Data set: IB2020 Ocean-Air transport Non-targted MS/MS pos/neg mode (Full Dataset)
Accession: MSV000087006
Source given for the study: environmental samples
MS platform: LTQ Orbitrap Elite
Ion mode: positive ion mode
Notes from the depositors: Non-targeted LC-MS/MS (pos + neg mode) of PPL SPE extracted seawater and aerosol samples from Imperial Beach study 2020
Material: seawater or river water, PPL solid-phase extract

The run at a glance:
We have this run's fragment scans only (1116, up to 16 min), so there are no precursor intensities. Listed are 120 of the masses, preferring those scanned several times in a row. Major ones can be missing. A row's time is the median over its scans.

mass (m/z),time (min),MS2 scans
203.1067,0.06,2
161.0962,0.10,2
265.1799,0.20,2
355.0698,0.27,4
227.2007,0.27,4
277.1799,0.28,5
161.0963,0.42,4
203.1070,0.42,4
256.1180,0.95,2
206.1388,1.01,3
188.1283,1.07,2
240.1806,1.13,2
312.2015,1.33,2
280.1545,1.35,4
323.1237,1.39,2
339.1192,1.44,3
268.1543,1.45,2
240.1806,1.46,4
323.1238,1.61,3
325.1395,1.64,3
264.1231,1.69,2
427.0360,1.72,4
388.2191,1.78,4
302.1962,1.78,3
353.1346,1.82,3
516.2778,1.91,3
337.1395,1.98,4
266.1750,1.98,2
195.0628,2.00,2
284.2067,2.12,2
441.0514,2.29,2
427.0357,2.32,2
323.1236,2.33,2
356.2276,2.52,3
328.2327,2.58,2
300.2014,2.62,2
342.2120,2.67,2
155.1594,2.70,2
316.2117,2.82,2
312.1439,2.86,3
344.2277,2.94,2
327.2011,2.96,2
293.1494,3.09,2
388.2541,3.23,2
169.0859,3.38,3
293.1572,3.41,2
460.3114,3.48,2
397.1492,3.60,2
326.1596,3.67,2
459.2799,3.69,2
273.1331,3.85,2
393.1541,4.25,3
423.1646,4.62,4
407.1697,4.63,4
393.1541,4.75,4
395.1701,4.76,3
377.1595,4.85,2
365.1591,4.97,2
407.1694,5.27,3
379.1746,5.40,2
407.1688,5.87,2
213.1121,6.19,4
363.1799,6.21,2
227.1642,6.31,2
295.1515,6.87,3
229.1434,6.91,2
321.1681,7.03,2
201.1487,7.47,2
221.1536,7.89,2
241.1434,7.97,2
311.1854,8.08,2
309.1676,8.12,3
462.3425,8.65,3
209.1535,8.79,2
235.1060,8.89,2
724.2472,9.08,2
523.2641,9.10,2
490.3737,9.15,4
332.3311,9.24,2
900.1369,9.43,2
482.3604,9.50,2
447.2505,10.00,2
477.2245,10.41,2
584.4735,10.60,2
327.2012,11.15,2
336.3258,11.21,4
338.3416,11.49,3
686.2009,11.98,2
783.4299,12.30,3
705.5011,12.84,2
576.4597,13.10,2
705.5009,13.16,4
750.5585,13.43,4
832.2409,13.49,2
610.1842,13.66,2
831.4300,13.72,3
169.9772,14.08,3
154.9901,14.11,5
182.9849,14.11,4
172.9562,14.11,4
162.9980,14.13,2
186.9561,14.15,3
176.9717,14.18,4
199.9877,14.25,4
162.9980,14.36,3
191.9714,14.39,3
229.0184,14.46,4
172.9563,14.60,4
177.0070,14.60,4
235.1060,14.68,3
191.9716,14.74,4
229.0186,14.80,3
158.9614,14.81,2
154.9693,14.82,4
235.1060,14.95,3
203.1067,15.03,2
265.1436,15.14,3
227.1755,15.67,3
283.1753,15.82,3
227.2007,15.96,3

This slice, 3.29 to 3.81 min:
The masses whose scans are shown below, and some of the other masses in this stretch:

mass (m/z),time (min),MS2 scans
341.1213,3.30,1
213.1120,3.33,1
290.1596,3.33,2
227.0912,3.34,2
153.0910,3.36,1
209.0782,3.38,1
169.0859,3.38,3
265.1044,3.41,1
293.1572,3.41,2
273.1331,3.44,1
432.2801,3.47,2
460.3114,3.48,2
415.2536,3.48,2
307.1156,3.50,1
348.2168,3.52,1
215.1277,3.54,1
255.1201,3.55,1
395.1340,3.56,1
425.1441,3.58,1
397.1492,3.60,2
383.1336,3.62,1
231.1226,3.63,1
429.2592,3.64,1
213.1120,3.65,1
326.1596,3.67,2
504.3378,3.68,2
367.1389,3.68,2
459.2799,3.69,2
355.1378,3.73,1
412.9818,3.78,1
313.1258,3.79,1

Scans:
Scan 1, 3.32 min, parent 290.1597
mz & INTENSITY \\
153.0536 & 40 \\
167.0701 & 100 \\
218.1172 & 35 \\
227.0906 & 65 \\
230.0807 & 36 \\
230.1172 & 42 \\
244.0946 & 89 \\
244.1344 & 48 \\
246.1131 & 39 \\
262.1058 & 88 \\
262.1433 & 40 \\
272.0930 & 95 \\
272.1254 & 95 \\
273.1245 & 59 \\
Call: The ion is C13H24NO6+. This scan alone may not settle the call.

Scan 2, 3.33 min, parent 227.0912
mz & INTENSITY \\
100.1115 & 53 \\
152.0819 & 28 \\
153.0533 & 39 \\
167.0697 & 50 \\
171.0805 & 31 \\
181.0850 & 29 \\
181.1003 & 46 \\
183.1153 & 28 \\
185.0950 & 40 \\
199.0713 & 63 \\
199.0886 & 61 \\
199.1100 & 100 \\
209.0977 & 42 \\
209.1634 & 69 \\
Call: Neutral losses: CH2O2 to 181.0850, C2H4O2 to 167.0697. Low-mass fragments fit 167.0697 C9H11O3+. Formula: undetermined. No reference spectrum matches.

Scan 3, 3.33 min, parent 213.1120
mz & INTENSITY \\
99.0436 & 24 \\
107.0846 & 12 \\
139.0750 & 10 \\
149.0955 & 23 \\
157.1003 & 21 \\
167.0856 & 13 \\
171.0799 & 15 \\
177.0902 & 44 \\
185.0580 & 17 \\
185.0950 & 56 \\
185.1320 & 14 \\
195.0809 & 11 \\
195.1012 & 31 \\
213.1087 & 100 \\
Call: Ion C11H17O4+, likely [M+H]+ of C11H16O4; structure open.
Assigned peaks: 99.0436: C5H7O2+; 107.0846: C8H11+; 139.0750: C8H11O2+ loss of C3H6O2; 149.0955: C10H13O+ loss of CH2O2 + H2O; 177.0902: C11H13O2+ loss of 2 H2O; 195.1012: C11H15O3+ loss of H2O; 213.1087: precursor

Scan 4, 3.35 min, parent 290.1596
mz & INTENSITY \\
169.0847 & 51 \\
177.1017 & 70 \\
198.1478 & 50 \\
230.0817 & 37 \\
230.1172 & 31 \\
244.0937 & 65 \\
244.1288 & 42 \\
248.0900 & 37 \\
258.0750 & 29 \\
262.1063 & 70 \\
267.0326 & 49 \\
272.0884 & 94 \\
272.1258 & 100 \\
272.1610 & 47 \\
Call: The ion is C13H24NO6+. This scan alone may not settle the call.

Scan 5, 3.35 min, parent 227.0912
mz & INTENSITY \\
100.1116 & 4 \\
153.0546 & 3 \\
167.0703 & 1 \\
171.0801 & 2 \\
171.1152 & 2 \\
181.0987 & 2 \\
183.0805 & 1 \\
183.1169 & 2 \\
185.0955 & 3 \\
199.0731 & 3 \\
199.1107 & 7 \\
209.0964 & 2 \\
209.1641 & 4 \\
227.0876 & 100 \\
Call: Neutral losses: C2H4O2 to 167.0703. Formula: undetermined. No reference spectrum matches.

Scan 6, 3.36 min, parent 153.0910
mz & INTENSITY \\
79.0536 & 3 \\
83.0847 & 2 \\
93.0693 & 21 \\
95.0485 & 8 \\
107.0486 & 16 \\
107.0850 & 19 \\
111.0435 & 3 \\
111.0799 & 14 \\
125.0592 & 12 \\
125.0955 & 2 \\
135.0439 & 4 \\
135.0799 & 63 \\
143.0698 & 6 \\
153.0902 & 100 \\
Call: The ion is C9H13O2+.
Assigned peaks: 79.0536: C6H7+ loss of C3H6O2; 93.0693: C7H9+ loss of C2H4O2; 95.0485: C6H7O+ loss of C3H6O; 107.0486: C7H7O+ loss of C2H6O; 107.0850: C8H11+ loss of CH2O2; 111.0435: C6H7O2+ loss of C3H6; 111.0799: C7H11O+ loss of C2H2O; 125.0592: C7H9O2+ loss of C2H4; 135.0799: C9H11O+ loss of H2O; 153.0902: precursor

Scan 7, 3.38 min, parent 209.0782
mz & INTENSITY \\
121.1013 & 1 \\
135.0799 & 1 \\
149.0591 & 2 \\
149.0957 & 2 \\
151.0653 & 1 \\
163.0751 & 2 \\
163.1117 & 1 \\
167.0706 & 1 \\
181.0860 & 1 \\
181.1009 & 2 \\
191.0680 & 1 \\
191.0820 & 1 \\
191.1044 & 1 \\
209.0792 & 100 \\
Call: Neutral losses: H2O to 191.0680. Formula: undetermined. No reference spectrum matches.

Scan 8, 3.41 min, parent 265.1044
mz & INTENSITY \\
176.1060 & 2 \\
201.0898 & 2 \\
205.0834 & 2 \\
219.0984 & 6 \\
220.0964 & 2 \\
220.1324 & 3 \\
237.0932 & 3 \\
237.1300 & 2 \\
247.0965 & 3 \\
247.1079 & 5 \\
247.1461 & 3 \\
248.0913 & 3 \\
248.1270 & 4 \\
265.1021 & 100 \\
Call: Tentative composition C12H18NaO5+. Another ion of the same compound would help confirm this.

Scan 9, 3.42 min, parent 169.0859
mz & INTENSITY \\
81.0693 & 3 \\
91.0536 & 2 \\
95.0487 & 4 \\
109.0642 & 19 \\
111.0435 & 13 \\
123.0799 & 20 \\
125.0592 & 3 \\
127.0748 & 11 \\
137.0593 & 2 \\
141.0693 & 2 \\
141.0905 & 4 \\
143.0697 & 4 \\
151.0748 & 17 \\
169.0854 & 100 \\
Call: The ion is C9H13O3+.
Structure candidates for C9H12O3 [M+H]+, most likely first: 3-methyl-2-(3-oxobutyl)-2H-furan-5-one, CC(=O)CCC1OC(=O)C=C1C (0.12); Epoxyoxophorone, CC1(C)CC(=O)C2OC2(C)C1=O (0.04); 2-(3-oxobutyl)cyclopentane-1,3-dione, CC(=O)CCC1C(=O)CCC1=O (0.03); CC(=O)CCC1=C(C)COC1=O (in silico) (0.03); not listed (0.78)
Assigned peaks: 81.0693: C6H9+ loss of C3H4O3; 91.0536: C7H7+ loss of C2H6O3; 95.0487: C6H7O+ loss of C3H6O2; 109.0642: C7H9O+ loss of C2H4O2; 111.0435: C6H7O2+ loss of C3H6O; 123.0799: C8H11O+ loss of CH2O2; 125.0592: C7H9O2+ loss of C2H4O; 127.0748: C7H11O2+ loss of C2H2O; 137.0593: C8H9O2+ loss of CH4O; 141.0905: C8H13O2+ loss of CO; 143.0697: C7H11O3+ loss of C2H2; 151.0748: C9H11O2+ loss of H2O; 169.0854: precursor

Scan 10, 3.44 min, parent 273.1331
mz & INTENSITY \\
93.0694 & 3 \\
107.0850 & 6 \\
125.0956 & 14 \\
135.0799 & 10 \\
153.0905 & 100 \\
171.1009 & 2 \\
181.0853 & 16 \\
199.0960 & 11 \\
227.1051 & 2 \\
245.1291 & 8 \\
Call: The ion is C13H21O6+.
Assigned peaks: 107.0850: C8H11+; 125.0956: C8H13O+; 135.0799: C9H11O+; 153.0905: C9H13O2+; 181.0853: C10H13O3+ loss of C3H8O3; 199.0960: C10H15O4+ loss of C3H6O2

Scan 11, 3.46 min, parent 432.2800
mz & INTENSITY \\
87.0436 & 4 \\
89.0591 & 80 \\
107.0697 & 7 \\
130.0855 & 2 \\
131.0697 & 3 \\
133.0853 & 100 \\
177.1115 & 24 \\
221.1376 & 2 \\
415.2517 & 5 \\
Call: Likely Nonaethylene glycol, OCCOCCOCCOCCOCCOCCOCCOCCOCCO (C18H38O10, [M+NH4]+). Class: Organooxygen compounds.
Structure candidates for C18H38O10 [M+NH4]+, most likely first: Nonaethylene glycol, OCCOCCOCCOCCOCCOCCOCCOCCOCCO (0.88); not listed (0.12)
Assigned peaks: 87.0436: C4H7O2+; 89.0591: C4H9O2+ (*CCOCCO); 107.0697: C4H11O3+ (*OCCOCCO); 133.0853: C6H13O3+ (*CCOCCOCCO); 177.1115: C8H17O4+ (*CCOCCOCCOCCO); 415.2517: C18H39O10+ loss of NH3

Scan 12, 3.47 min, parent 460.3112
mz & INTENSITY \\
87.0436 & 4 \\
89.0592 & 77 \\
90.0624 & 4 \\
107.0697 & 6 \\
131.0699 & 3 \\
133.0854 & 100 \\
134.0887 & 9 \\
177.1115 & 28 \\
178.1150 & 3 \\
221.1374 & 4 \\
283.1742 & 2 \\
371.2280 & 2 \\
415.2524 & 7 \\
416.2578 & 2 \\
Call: [M+NH4]+ of C20H42O10; best candidate, uncertain: PEG-10EO, CCOCCOCCOCCOCCOCCOCCOCCOCCOCCO. Class: Organooxygen compounds.
Structure candidates for C20H42O10 [M+NH4]+, most likely first: PEG-10EO, CCOCCOCCOCCOCCOCCOCCOCCOCCOCCO (0.55); not listed (0.45)
Assigned peaks: 89.0592: C4H9O2+; 107.0697: C4H11O3+; 133.0854: C6H13O3+; 177.1115: C8H17O4+; 415.2524: C18H39O10+ loss of C2H7N

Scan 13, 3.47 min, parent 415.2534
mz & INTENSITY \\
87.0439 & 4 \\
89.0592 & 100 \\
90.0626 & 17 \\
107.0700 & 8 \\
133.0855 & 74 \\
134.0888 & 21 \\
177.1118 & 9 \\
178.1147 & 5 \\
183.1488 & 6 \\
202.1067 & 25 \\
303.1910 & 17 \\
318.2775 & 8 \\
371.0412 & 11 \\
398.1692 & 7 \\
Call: Appears at about the same time as scan 11, and together they fit one molecule, C18H38O10, as [M+NH4]+ there and [M+H]+ here. Likely Nonaethylene glycol, OCCOCCOCCOCCOCCOCCOCCOCCOCCO (C18H38O10, [M+H]+). This scan alone may not settle the call.
Structure candidates for C18H38O10 [M+H]+, most likely first: Nonaethylene glycol, OCCOCCOCCOCCOCCOCCOCCOCCOCCO (0.76); not listed (0.24)
Assigned peaks: 89.0592: C4H9O2+ (*CCOCCO); 107.0700: C4H11O3+ (*OCCOCCO); 133.0855: C6H13O3+ (*CCOCCOCCO); 177.1118: C8H17O4+ (*CCOCCOCCOCCO)

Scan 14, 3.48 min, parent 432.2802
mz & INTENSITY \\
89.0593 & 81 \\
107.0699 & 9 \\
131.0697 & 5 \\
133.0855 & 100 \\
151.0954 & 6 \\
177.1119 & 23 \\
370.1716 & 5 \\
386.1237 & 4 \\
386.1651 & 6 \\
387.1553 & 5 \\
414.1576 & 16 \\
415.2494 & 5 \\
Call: Likely Nonaethylene glycol, OCCOCCOCCOCCOCCOCCOCCOCCOCCO (C18H38O10, [M+NH4]+). Class: Organooxygen compounds.
Structure candidates for C18H38O10 [M+NH4]+, most likely first: Nonaethylene glycol, OCCOCCOCCOCCOCCOCCOCCOCCOCCO (0.85); not listed (0.15)
Assigned peaks: 89.0593: C4H9O2+ (*CCOCCO); 107.0699: C4H11O3+ (*OCCOCCO); 131.0697: C6H11O3+; 133.0855: C6H13O3+ (*CCOCCOCCO); 151.0954: C6H15O4+ (*OCCOCCOCCO); 177.1119: C8H17O4+ (*CCOCCOCCOCCO)

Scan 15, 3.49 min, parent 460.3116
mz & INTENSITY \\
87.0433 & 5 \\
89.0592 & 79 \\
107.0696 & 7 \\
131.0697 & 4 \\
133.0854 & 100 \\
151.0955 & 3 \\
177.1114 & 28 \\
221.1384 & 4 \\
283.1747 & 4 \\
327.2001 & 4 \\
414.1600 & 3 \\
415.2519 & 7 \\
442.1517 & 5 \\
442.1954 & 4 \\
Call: [M+NH4]+ of C20H42O10; best candidate, uncertain: PEG-10EO, CCOCCOCCOCCOCCOCCOCCOCCOCCOCCO. Class: Organooxygen compounds.
Structure candidates for C20H42O10 [M+NH4]+, most likely first: PEG-10EO, CCOCCOCCOCCOCCOCCOCCOCCOCCOCCO (0.53); not listed (0.47)
Assigned peaks: 87.0433: C4H7O2+; 89.0592: C4H9O2+; 107.0696: C4H11O3+; 133.0854: C6H13O3+; 177.1114: C8H17O4+; 415.2519: C18H39O10+ loss of C2H7N

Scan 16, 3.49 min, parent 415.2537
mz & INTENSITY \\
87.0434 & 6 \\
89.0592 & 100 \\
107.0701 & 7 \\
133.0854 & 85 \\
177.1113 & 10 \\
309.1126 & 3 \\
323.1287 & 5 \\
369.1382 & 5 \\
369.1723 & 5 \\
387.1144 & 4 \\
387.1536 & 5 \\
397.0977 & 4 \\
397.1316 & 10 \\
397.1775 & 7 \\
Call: Appears at about the same time as scan 11, and together they fit one molecule, C18H38O10, as [M+NH4]+ there and [M+H]+ here. [M+H]+ of C18H38O10; best candidate, uncertain: Nonaethylene glycol, OCCOCCOCCOCCOCCOCCOCCOCCOCCO. Class: Organooxygen compounds.
Structure candidates for C18H38O10 [M+H]+, most likely first: Nonaethylene glycol, OCCOCCOCCOCCOCCOCCOCCOCCOCCO (0.59); not listed (0.41)
Assigned peaks: 87.0434: C4H7O2+; 89.0592: C4H9O2+; 107.0701: C4H11O3+; 133.0854: C6H13O3+; 177.1113: C8H17O4+

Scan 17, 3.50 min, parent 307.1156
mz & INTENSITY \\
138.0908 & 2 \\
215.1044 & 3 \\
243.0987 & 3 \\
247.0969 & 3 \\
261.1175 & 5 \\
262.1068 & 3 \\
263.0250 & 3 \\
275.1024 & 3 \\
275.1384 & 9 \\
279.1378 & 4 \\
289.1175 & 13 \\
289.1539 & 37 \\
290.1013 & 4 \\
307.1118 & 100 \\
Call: Likely calcium adduct ion: CaC14H23N2OS+.

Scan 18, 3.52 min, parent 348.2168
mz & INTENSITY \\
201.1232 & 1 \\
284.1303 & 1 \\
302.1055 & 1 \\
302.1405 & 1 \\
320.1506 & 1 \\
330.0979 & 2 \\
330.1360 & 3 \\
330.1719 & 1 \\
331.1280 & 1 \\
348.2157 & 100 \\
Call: The ion is C20H30NO4+. This scan alone may not settle the call.

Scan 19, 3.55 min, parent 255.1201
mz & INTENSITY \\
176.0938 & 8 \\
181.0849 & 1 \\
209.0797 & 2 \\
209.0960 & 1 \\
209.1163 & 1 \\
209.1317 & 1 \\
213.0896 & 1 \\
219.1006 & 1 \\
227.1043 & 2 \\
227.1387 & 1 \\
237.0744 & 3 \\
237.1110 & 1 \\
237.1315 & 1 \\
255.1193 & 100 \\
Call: Tentative composition C11H20NaO5+. This spectrum alone may not be enough to confirm it.

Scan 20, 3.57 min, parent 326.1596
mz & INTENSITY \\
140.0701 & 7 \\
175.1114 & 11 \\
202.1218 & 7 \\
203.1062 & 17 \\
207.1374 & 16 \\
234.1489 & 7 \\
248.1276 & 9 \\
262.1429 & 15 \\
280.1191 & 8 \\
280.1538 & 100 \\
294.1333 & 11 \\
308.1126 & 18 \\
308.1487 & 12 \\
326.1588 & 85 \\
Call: Ion C16H24NO6+, likely [M+H]+ of C16H23NO6; structure open. Class: Carboxylic acids and derivatives.
Structure candidates for C16H23NO6 [M+H]+, most likely first: COC(=O)CC1C(C(C)=CC=CC(C)C(=O)O)CNC1C(=O)O (in silico) (0.09); CC(=CC=CC(C)(C)C(=O)O)C1CNC(C(=O)O)C1CC(=O)O (0.06); COC(=O)C(C)C=CC=C(C)C1CNC(C(=O)O)C1CC(=O)O (in silico) (0.03); not listed (0.82)
Assigned peaks: 140.0701: C7H10NO2+; 175.1114: C12H15O+; 202.1218: C13H16NO+; 203.1062: C13H15O2+; 207.1374: C13H19O2+; 234.1489: C14H20NO2+ loss of C2H4O4; 248.1276: C14H18NO3+ loss of C2H6O3; 262.1429: C15H20NO3+ loss of CH2O2 + H2O; 280.1538: C15H22NO4+ loss of CH2O2; 294.1333: C15H20NO5+ loss of CH4O; 308.1487: C16H22NO5+ loss of H2O; 326.1588: precursor

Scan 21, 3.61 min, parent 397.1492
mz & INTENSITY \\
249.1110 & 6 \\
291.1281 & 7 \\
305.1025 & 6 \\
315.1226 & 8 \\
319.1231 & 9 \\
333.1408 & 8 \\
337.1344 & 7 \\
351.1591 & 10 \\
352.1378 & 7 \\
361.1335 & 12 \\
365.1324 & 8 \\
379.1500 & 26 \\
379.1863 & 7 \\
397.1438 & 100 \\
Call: Formula: undetermined. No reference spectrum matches.

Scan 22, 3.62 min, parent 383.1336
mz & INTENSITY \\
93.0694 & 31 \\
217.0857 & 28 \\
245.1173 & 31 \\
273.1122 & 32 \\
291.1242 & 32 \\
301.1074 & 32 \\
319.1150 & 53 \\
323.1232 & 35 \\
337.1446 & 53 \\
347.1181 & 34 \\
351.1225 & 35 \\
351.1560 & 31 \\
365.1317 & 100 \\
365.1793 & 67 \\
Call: Low-mass fragments fit 93.0694 C7H9+. Formula: undetermined. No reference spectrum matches.

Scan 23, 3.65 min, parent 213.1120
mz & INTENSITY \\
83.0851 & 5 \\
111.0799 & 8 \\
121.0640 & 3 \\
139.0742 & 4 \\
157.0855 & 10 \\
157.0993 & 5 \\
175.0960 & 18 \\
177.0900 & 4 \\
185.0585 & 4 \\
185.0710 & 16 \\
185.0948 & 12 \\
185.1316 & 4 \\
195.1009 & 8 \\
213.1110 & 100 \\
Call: Ion C11H17O4+, likely [M+H]+ of C11H16O4; structure open.
Assigned peaks: 83.0851: C6H11+; 111.0799: C7H11O+; 121.0640: C8H9O+ loss of C3H8O3; 139.0742: C8H11O2+ loss of C3H6O2; 157.0855: C8H13O3+ loss of C3H4O; 175.0960: C8H15O4+ loss of C3H2; 177.0900: C11H13O2+ loss of 2 H2O; 195.1009: C11H15O3+ loss of H2O; 213.1110: precursor

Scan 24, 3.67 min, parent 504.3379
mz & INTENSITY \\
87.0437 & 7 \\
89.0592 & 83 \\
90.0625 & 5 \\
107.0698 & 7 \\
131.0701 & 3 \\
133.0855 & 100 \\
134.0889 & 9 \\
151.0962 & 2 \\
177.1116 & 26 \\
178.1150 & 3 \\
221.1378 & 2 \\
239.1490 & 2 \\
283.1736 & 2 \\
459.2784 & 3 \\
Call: [M+NH4]+ of C22H46O11; best candidate, uncertain: CCOCCOCCOCCOCCOCCOCCOCCOCCOCCOCCO. Class: Organooxygen compounds.
Structure candidates for C22H46O11 [M+NH4]+, most likely first: CCOCCOCCOCCOCCOCCOCCOCCOCCOCCOCCO (0.63); OCCOCCOCCOCCOCCCCOCCOCCOCCOCCOCCO (0.03); not listed (0.34)
Assigned peaks: 87.0437: C4H7O2+; 89.0592: C4H9O2+; 107.0698: C4H11O3+; 133.0855: C6H13O3+; 177.1116: C8H17O4+

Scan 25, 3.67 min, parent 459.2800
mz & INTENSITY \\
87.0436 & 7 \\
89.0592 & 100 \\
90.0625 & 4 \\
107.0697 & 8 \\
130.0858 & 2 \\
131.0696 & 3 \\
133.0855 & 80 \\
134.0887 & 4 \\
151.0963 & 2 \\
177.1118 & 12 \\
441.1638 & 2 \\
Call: Likely decaethylene glycol, OCCOCCOCCOCCOCCOCCOCCOCCOCCOCCO (C20H42O11, [M+H]+). Class: Organooxygen compounds.
Structure candidates for C20H42O11 [M+H]+, most likely first: decaethylene glycol, OCCOCCOCCOCCOCCOCCOCCOCCOCCOCCO (0.71); not listed (0.29)
Assigned peaks: 87.0436: C4H7O2+; 89.0592: C4H9O2+ (*CCOCCO); 107.0697: C4H11O3+ (*OCCOCCO); 133.0855: C6H13O3+ (*CCOCCOCCO); 177.1118: C8H17O4+ (*CCOCCOCCOCCO)

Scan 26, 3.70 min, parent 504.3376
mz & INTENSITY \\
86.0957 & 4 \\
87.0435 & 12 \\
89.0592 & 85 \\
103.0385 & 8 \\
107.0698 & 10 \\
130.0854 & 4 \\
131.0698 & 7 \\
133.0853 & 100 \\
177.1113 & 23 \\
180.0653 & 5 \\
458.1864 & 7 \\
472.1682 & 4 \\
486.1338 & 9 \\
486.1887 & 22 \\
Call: [M+NH4]+ of C22H46O11; best candidate, uncertain: CCOCCOCCOCCOCCOCCOCCOCCOCCOCCOCCO. Class: Organooxygen compounds.
Structure candidates for C22H46O11 [M+NH4]+, most likely first: CCOCCOCCOCCOCCOCCOCCOCCOCCOCCOCCO (0.60); OCCOCCOCCOCCOCCCCOCCOCCOCCOCCOCCO (0.03); not listed (0.37)
Assigned peaks: 87.0435: C4H7O2+; 89.0592: C4H9O2+; 103.0385: C4H7O3+; 107.0698: C4H11O3+; 131.0698: C6H11O3+; 133.0853: C6H13O3+; 177.1113: C8H17O4+; 180.0653: C9H10NO3+

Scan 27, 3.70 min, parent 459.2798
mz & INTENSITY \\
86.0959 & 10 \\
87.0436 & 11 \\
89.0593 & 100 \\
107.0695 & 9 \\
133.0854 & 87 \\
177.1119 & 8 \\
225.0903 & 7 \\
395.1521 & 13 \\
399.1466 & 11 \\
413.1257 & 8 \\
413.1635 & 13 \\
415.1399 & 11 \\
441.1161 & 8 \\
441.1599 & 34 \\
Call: Low-mass fragments fit 133.0854 C6H13O3+, 107.0695 C4H11O3+, 89.0593 C4H9O2+, 87.0436 C4H7O2+, 86.0959 C5H12N+. Formula: undetermined. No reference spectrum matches.

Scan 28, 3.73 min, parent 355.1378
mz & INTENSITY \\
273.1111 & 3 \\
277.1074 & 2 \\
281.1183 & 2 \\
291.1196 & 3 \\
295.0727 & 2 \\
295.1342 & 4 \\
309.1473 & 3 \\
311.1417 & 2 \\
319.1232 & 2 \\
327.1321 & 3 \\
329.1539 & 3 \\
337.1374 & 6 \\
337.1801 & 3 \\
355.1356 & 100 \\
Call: Neutral losses: CH2O2 + H2O to 291.1196. Formula: undetermined. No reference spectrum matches.

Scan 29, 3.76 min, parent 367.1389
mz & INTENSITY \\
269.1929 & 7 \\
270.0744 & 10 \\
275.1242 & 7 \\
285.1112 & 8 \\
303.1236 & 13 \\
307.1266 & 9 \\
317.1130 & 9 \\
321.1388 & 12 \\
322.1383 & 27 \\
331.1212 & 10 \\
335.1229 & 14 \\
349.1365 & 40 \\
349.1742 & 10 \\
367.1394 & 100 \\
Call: Tentative composition C18H23O8+.

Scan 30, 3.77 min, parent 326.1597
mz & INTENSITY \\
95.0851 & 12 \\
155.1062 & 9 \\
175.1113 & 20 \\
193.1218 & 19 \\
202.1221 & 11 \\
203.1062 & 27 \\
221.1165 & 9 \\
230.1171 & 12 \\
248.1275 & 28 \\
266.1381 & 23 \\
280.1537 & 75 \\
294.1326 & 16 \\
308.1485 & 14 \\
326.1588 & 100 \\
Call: Level 3: related to the [M+H]+ ion of 3-Pyrrolidineacetic acid, 2-carboxy-4-[(1Z,3E,5R)-5-carboxy-1-methyl-1,3-hexadien-1-yl]-, (2S,3S,4S)-, CC(=CC=CC(C)C(=O)O)C1CNC(C(=O)O)C1CC(=O)O, with +CH2 (+14.0157 Da). 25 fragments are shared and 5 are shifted. That gives C16H23NO6 ([M+H]+). The formula is firmer than the structure.
Assigned peaks: 95.0851: C7H11+; 155.1062: C9H15O2+; 175.1113: C12H15O+; 193.1218: C12H17O2+; 202.1221: C13H16NO+; 203.1062: C13H15O2+; 221.1165: C13H17O3+; 230.1171: C14H16NO2+; 248.1275: C14H18NO3+ loss of C2H6O3; 266.1381: C14H20NO4+ loss of C2H4O2; 280.1537: C15H22NO4+ loss of CH2O2; 294.1326: C15H20NO5+ loss of CH4O; 308.1485: C16H22NO5+ loss of H2O; 326.1588: precursor

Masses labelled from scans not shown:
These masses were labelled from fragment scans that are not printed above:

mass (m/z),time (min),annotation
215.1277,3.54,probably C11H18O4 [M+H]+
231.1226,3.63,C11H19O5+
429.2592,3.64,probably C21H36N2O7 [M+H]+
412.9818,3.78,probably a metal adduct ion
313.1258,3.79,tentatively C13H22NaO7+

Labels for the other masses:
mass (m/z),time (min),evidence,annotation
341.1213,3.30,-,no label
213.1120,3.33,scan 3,probably C11H16O4 [M+H]+
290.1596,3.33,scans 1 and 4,probably C13H24NO6+
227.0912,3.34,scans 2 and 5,no label
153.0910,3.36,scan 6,C9H13O2+
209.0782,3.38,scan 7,no label
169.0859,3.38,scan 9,C9H13O3+
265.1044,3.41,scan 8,tentatively C12H18NaO5+
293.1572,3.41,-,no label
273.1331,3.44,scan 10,C13H21O6+
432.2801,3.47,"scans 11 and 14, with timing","probably [M+NH4]+ of the molecule that gives 415.2536 (likely Nonaethylene glycol), usually a lab contaminant"
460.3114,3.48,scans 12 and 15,"tentatively PEG-10EO, C20H42O10 [M+NH4]+, usually a lab contaminant"
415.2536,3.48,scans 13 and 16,"likely Nonaethylene glycol, C18H38O10 [M+H]+, usually a lab contaminant"
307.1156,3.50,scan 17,probably a calcium adduct ion
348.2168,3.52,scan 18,probably C20H30NO4+
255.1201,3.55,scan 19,tentatively C11H20NaO5+
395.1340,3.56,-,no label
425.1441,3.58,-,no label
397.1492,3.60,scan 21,no label
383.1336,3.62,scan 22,no label
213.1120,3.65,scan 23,probably C11H16O4 [M+H]+
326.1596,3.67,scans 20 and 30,probably C16H23NO6 [M+H]+
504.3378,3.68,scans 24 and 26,"tentatively CCOCCOCCOCCOCCOCCOCCOCCOCCOCCOCCO, C22H46O11 [M+NH4]+, usually a lab contaminant"
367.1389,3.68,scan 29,tentatively C18H23O8+
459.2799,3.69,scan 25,"likely decaethylene glycol, C20H42O11 [M+H]+, usually a lab contaminant"
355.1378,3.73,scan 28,no label

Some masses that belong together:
- At 3.48 min, 2 masses probably come from one molecule, likely Nonaethylene glycol (C18H38O10), usually a lab contaminant: 415.2536 [M+H]+ and 432.2801 [M+NH4]+.